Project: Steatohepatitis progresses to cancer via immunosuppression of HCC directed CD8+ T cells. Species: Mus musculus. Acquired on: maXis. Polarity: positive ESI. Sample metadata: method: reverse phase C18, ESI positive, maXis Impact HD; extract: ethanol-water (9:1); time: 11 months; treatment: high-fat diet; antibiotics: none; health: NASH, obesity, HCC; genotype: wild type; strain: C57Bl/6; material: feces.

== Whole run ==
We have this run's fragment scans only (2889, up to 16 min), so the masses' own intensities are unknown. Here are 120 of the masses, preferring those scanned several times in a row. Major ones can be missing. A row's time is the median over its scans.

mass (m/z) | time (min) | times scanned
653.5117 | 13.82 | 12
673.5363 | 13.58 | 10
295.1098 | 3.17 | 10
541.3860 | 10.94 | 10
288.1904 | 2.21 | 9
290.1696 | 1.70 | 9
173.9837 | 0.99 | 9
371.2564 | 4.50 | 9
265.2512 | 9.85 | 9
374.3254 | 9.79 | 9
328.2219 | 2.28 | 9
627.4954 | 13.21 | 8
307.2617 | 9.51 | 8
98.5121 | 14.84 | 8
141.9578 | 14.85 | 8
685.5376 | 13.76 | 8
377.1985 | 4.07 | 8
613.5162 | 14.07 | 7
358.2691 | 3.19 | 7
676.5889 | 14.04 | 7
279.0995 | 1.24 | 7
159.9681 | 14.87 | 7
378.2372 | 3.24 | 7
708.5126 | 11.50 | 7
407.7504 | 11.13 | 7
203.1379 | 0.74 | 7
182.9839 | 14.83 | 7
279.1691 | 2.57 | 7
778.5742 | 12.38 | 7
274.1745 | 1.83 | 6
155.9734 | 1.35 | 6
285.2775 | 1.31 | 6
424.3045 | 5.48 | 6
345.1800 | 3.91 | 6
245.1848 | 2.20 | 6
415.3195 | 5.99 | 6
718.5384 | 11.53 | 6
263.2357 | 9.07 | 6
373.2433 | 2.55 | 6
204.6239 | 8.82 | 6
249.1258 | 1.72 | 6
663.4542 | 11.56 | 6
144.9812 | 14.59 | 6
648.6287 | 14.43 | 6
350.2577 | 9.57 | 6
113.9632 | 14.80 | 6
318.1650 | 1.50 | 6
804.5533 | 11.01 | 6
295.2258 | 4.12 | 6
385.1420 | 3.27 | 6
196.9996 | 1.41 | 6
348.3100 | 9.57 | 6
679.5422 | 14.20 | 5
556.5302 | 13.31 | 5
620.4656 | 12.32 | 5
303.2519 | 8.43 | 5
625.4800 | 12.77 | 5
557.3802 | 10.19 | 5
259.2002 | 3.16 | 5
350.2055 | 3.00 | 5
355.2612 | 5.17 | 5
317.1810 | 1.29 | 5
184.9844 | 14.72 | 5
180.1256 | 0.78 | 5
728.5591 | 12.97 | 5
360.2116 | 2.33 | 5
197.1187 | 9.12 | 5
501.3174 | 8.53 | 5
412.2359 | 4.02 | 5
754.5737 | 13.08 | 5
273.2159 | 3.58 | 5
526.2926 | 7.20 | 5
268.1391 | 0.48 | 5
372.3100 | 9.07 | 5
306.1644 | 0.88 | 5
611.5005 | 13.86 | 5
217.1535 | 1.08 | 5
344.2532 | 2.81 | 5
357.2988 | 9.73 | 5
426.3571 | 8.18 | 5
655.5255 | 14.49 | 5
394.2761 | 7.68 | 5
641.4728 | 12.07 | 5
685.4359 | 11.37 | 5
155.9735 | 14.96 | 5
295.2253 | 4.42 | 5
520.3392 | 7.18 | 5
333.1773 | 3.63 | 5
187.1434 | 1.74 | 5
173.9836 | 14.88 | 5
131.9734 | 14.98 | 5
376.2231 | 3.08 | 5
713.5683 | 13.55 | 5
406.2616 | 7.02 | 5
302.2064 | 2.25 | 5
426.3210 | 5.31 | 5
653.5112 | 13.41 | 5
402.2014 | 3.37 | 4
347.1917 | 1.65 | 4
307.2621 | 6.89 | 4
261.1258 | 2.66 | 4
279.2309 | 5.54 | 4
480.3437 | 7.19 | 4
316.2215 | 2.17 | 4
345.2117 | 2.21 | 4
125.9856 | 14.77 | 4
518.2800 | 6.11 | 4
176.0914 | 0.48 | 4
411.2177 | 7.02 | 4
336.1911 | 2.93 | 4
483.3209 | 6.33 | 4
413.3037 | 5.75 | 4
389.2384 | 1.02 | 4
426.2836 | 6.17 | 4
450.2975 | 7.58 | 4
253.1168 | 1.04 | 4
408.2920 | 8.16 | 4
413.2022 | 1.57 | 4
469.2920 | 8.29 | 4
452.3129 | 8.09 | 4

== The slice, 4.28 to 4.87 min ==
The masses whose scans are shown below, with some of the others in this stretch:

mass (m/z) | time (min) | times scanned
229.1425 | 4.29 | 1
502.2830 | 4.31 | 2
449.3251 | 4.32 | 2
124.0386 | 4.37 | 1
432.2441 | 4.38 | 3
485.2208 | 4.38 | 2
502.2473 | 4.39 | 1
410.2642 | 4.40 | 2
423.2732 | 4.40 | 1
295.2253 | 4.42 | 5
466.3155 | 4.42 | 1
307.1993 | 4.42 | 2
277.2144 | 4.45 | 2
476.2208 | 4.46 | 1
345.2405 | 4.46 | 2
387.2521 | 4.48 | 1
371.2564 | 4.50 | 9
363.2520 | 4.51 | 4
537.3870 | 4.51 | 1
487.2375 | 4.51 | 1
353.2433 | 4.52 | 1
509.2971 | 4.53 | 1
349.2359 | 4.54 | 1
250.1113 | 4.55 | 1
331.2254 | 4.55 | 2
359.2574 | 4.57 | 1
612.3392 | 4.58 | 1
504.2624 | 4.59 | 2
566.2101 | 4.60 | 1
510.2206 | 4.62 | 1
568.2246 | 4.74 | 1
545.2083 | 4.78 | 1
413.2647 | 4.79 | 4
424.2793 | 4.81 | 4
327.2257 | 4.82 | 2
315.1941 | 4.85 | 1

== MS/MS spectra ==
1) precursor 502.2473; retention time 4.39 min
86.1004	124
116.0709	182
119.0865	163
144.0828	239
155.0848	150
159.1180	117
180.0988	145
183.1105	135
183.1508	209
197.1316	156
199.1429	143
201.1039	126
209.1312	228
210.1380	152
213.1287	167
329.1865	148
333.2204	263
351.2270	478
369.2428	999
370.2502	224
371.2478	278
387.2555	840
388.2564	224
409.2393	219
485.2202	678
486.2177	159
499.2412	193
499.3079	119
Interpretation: Ion formula probably C24H40NO8S+. A better scan would help confirm this.
Peaks: 155.0848: C12H11+; 197.1316: C15H17+; 209.1312: C16H17+; 213.1287: C12H21OS+; 369.2428: C21H37O3S+; 387.2555: C21H39O4S+; 409.2393: C23H37O4S+; 485.2202: C24H37O8S+; 486.2177: C23H36NO8S+

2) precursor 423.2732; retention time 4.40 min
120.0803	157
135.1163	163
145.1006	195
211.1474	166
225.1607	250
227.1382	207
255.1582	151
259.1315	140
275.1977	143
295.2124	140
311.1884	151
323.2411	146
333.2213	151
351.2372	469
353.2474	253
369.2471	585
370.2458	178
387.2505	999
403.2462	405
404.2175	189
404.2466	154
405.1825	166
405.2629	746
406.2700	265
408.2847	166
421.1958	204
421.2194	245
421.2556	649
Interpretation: Losses from the precursor: H2O to 405.2629, 2 H2O to 387.2505. Small ions: 145.1006 C11H13+, 135.1163 C10H15+, 120.0803 C8H10N+. Commonly read as 120.0803 (phenylalanine immonium), though other structures fit. Formula: undetermined. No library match.

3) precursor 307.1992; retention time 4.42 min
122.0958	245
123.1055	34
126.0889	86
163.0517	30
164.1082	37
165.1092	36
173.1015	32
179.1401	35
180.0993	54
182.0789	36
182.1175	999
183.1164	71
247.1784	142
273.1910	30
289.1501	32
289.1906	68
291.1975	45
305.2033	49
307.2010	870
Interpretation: C17H27N2O3+; most likely C17H26N2O3 as [M+H]+. No structure assigned.
Peaks: 122.0958: C8H12N+; 182.1175: C10H16NO2+; 183.1164: C14H15+; 247.1784: C15H23N2O+; 289.1906: C17H25N2O2+; 307.2010: precursor

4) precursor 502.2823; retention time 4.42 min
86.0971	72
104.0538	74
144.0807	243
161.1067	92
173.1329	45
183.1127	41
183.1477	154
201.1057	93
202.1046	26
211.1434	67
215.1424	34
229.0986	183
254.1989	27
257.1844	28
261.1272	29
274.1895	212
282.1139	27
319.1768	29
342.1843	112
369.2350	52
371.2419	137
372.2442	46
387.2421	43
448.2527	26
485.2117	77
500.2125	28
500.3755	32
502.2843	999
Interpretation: C26H40N5O3S+; most likely C26H39N5O3S as [M+H]+. No structure assigned. Class: Carboxylic acids and derivatives.
Chance of each structure for C26H39N5O3S [M+H]+: CCC(C)C(NC(=O)C1CCCN1C(=O)C(N)CCSC)C(=O)NCCc1c[nH]c2ccccc12 (in silico) 12%; CSCCC(N)C(=O)N1CCCC1C(=O)NC(CC(C)C)C(=O)NCCc1c[nH]c2ccccc12 (in silico) 6%; not listed 82%
Peaks: 86.0971: C5H12N+; 104.0538: C4H10NS+; 144.0807: C10H10N+; 161.1067: C10H13N2+; 173.1329: C13H17+; 183.1127: C9H15N2O2+; 201.1057: C9H17N2OS+; 211.1434: C11H19N2O2+; 215.1424: C15H19O+; 257.1844: C13H25N2O3+; 274.1895: C16H24N3O+; 369.2350: C23H33N2S+; 387.2421: C18H35N4O3S+; 448.2527: C26H34N5S+; 502.2843: precursor

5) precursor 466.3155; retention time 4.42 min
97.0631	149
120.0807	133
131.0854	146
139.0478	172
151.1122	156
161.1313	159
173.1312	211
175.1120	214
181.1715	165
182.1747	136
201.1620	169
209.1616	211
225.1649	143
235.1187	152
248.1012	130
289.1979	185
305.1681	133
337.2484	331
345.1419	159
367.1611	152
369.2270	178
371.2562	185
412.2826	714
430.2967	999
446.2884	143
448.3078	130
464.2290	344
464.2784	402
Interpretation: glycocholic acid, CC(CCC(=O)NCC(=O)O)C1CCC2C3C(O)CC4CC(O)CCC4(C)C3CC(O)C12C or a close isomer (C26H43NO6, [M+H]+).

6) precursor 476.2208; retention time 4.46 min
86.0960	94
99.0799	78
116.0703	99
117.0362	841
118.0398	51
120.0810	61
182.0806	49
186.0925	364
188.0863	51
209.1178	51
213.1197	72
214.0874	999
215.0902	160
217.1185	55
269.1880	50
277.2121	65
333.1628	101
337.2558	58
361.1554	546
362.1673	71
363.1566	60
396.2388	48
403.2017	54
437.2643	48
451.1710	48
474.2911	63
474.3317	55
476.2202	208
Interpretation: Small ions: 120.0810 C8H10N+, 116.0703 C5H10NO2+, 86.0960 C5H12N+. Formula: undetermined. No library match.

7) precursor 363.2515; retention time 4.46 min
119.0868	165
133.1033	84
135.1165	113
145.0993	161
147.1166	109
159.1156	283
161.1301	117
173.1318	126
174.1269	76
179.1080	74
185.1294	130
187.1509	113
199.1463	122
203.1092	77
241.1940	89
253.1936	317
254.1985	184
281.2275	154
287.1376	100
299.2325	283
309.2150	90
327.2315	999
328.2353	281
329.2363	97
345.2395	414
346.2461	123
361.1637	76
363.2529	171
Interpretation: C22H35O4+; most likely C22H34O4 as [M+H]+. No structure assigned.
Chance of each structure: CC1C(=O)OC2CC3C4CCC5CC(O)C(O)CC5(C)C4CCC3(C)C21 as [M+H]+ 7%; Dinorhyocholic acid, CC(C(=O)O)C1CCC2C3C(O)C(O)C4CC(O)CCC4(C)C3CCC12C as [M+H-H2O]+ 7%; not listed 86%
Peaks: 135.1165: C10H15+; 147.1166: C11H15+; 159.1156: C12H15+; 173.1318: C13H17+; 199.1463: C15H19+; 241.1940: C18H25+; 253.1936: C19H25+; 281.2275: C21H29+; 327.2315: C22H31O2+; 345.2395: C22H33O3+; 363.2529: precursor

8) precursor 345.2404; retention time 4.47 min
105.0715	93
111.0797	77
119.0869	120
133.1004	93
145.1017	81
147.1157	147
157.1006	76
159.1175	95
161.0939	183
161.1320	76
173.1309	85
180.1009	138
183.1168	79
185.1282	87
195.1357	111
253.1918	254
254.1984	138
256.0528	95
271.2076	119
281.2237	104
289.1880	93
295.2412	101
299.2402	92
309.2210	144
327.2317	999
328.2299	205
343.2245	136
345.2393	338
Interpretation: Elutes with scan 7, and the two masses fit one molecule, C22H34O4, as [M+H]+ there and [M+H-H2O]+ here. That would make the ion C22H33O3+.

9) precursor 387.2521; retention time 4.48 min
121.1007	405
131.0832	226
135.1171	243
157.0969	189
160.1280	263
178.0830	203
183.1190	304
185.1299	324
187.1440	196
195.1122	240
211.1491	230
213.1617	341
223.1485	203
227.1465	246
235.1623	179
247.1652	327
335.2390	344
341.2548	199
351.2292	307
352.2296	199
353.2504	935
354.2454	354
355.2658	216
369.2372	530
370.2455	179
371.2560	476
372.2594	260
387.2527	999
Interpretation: The ion is C24H35O4+.

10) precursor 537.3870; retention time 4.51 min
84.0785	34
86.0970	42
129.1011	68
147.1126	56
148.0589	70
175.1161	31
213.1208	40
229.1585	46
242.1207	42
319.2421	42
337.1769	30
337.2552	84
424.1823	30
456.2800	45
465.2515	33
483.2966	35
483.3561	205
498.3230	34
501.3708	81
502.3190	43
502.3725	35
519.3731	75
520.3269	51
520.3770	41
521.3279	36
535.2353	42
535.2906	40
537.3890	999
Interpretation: Tentatively Lys-CA, CC(CCC(=O)NC(CCCCN)C(=O)O)C1CCC2C3C(O)CC4CC(O)CCC4(C)C3CC(O)C12C or a related isomer (C30H52N2O6, [M+H]+). Class: Steroids and steroid derivatives.
Chance of each structure for C30H52N2O6 [M+H]+: Lys-CA, CC(CCC(=O)NC(CCCCN)C(=O)O)C1CCC2C3C(O)CC4CC(O)CCC4(C)C3CC(O)C12C 28%; CC(CCC(=O)C(N)(CCCCN)C(=O)O)C1CCC2C3C(O)CC4CC(O)CCC4(C)C3CC(O)C12C 6%; not listed 66%
Peaks: 86.0970: C5H12N+; 129.1011: C6H13N2O+; 147.1126: C6H15N2O2+; 148.0589: C5H10NO4+; 229.1585: C16H21O+; 337.1769: C17H25N2O5+; 337.2552: C17H37O6+; 483.3561: C30H47N2O3+; 501.3708: C30H49N2O4+; 537.3890: precursor

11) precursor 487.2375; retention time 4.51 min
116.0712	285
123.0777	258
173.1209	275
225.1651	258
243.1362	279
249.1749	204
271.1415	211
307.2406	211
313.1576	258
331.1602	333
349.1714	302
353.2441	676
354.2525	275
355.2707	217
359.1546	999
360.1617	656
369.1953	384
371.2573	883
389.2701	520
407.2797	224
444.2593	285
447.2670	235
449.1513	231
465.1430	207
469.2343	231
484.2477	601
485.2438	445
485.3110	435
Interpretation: Losses from the precursor: SO3 to 407.2797. Small ions: 116.0712 C5H10NO2+. Formula: undetermined. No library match.

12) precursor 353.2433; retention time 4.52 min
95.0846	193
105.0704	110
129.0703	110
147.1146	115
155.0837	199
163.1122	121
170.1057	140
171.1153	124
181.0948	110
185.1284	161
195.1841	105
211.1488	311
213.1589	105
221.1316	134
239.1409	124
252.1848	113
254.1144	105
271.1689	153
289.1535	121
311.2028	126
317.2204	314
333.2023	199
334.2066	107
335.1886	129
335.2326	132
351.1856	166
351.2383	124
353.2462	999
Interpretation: Ion formula probably C24H33O2+. A better scan would help confirm this.

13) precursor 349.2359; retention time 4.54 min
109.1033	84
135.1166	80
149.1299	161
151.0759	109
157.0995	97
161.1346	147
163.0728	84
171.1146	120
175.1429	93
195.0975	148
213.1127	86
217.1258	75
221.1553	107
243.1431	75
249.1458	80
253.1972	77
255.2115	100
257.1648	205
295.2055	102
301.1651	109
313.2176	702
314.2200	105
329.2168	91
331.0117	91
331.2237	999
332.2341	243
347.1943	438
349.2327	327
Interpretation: C21H33O4+; most likely C21H32O4 as [M+H]+. No structure assigned.
Chance of each structure for C21H32O4 [M+H]+: Alfadolone, CC12CC(=O)C3C(CCC4CC(O)CCC43C)C1CCC2C(=O)CO 26%; CC(=O)C1(O)CCC2C3CCC4CC(O)CCC4(C)C3C(=O)CC21C 15%; 3,17,20-trihydroxy-pregn-5-en-11-one, CC(O)C1(O)CCC2C3CC=C4CC(O)CCC4(C)C3C(=O)CC21C 3%; not listed 56%
Peaks: 135.1166: C10H15+; 151.0759: C9H11O2+; 213.1127: C11H17O4+; 255.2115: C19H27+; 295.2055: C21H27O+; 313.2176: C21H29O2+; 331.2237: C21H31O3+; 332.2341: C21H32O3+•; 349.2327: precursor

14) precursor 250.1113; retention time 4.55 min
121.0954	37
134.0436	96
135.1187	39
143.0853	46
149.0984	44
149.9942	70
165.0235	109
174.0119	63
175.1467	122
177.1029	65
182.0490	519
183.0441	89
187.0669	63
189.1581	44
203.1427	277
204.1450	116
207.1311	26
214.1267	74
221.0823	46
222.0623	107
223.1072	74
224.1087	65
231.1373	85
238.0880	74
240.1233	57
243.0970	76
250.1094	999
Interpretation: Ion formula probably C11H16N5S+. A better scan would help confirm this.

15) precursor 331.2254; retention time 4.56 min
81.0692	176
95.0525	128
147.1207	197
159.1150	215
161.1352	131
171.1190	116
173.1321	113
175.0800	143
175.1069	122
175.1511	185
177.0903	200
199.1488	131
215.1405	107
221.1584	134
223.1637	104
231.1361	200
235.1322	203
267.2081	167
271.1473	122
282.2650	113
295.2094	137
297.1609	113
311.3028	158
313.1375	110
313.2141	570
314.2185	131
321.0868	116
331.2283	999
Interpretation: C21H31O3+; most likely C21H30O3 as [M+H]+. No structure assigned.

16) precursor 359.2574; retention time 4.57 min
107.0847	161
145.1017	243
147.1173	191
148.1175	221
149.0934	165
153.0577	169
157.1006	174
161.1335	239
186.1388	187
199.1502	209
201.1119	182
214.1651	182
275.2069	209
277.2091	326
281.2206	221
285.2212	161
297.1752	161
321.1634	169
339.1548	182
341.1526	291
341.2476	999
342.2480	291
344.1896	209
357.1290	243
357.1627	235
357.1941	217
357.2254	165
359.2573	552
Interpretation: The ion is C23H35O3+. Some main peaks are unassigned, so the spectrum may be mixed.

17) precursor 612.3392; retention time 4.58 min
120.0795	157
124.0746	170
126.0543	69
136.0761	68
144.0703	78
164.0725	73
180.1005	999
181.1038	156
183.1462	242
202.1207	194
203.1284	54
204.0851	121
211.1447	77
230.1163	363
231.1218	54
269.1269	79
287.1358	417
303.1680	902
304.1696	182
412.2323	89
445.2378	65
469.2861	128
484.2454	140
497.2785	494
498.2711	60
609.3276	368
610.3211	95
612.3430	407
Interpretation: Ion formula probably C32H46N5O7+. A better scan would help confirm this.
Peaks: 120.0795: C8H10N+; 124.0746: C7H10NO+; 126.0543: C6H8NO2+; 136.0761: C8H10NO+; 180.1005: C10H14NO2+; 204.0851: C8H14NO5+; 211.1447: C11H19N2O2+; 230.1163: C14H16NO2+; 269.1269: C16H17N2O2+; 445.2378: C29H33O4+; 612.3430: precursor

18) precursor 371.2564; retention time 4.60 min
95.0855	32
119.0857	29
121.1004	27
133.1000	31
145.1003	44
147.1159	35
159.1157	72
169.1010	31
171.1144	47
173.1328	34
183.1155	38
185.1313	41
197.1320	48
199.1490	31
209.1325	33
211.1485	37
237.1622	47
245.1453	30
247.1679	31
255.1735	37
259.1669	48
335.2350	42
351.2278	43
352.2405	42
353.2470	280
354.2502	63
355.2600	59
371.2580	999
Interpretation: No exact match. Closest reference: a known compound, CC(CCCC(=O)O)C1CCC2C3C(O)CC4CC(O)CCC4(C)C3CC(O)C12C ([M+H-2H2O]+ 387.2894), shifted by -16.0313 (-CH4). Ion formula C24H35O3+. Treat the relationship as a lead only.
Peaks: 95.0855: C7H11+; 119.0857: C9H11+; 121.1004: C9H13+; 133.1000: C10H13+; 145.1003: C11H13+; 147.1159: C11H15+; 159.1157: C12H15+; 169.1010: C13H13+; 173.1328: C13H17+; 183.1155: C14H15+; 185.1313: C14H17+; 197.1320: C15H17+; 199.1490: C15H19+; 209.1325: C16H17+; 211.1485: C16H19+; 237.1622: C18H21+; 259.1669: C17H23O2+; 335.2350: C24H31O+; 353.2470: C24H33O2+; 371.2580: precursor

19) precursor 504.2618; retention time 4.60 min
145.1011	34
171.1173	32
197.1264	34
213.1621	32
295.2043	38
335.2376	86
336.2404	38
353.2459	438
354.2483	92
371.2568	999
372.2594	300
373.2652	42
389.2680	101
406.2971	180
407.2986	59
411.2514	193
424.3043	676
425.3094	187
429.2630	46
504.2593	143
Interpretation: Ion formula probably C24H42NO8S+. A better scan would help confirm this.

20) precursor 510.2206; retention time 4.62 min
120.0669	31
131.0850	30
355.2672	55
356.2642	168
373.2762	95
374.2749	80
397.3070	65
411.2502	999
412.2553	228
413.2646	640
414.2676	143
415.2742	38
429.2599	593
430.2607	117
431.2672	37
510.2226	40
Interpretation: C24H38NaO8S+; most likely C24H38O8S as [M+Na]+. No structure assigned. The selected precursor is its M+1 isotope peak.

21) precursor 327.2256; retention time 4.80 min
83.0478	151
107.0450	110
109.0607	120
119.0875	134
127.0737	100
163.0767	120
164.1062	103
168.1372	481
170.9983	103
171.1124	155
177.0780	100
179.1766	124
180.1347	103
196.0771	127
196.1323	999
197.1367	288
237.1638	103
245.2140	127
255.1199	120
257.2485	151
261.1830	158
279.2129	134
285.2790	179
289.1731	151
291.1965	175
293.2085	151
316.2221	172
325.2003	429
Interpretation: Ion formula probably C17H31N2O4+. A better scan would help confirm this.

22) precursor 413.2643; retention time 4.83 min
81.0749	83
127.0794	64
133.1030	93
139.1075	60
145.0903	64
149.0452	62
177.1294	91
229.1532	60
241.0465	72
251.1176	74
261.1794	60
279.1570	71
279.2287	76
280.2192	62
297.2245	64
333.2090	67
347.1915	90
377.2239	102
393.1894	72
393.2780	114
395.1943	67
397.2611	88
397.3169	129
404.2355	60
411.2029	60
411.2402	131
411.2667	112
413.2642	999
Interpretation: Ion formula probably C24H38NaO4+. A better scan would help confirm this.

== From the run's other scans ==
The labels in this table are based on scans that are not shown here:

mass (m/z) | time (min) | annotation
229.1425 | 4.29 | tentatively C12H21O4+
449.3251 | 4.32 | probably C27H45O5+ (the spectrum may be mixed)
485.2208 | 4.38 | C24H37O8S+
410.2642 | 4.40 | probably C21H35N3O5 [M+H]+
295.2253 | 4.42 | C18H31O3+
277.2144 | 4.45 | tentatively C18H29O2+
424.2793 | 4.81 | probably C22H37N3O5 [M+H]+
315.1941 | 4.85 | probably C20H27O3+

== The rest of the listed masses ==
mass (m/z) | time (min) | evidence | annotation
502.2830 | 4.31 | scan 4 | probably C26H39N5O3S [M+H]+
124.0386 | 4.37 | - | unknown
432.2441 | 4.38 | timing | probably [M+Na]+ of the molecule that gives 410.2642 (C21H35N3O5)
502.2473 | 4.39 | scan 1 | tentatively C24H40NO8S+
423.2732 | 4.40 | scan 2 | unknown
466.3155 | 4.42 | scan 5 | likely glycocholic acid or an isomer, C26H43NO6 [M+H]+
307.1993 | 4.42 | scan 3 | probably C17H26N2O3 [M+H]+
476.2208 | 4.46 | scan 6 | unknown
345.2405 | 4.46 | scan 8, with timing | probably [M+H-H2O]+ of the molecule that gives 363.2520 (C22H34O4)
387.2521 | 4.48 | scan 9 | probably C24H35O4+
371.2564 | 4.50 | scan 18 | C24H35O3+
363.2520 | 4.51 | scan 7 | probably C22H34O4 [M+H]+
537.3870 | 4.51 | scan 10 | tentatively Lys-CA or an isomer, C30H52N2O6 [M+H]+
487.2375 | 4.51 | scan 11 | unknown
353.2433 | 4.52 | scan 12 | tentatively C24H33O2+
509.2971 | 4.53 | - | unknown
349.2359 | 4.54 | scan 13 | probably C21H32O4 [M+H]+
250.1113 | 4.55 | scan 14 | tentatively C11H16N5S+
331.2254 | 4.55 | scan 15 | probably C21H30O3 [M+H]+
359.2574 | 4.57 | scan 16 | probably C23H35O3+ (the spectrum may be mixed)
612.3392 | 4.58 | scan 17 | tentatively C32H46N5O7+
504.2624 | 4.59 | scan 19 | tentatively C24H42NO8S+
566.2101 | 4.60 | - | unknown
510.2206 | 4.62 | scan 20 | perhaps an isotope peak of C24H38NaO8S+
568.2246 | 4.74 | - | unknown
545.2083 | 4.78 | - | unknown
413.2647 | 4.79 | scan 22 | tentatively C24H38NaO4+
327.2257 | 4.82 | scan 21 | tentatively C17H31N2O4+

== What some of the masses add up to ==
- At 4.40 min, 2 masses probably come from one molecule, C21H35N3O5: 410.2642 [M+H]+ and 432.2441 [M+Na]+.
- At 4.51 min, 2 masses probably come from one molecule, C22H34O4: 363.2520 [M+H]+ and 345.2405 [M+H-H2O]+.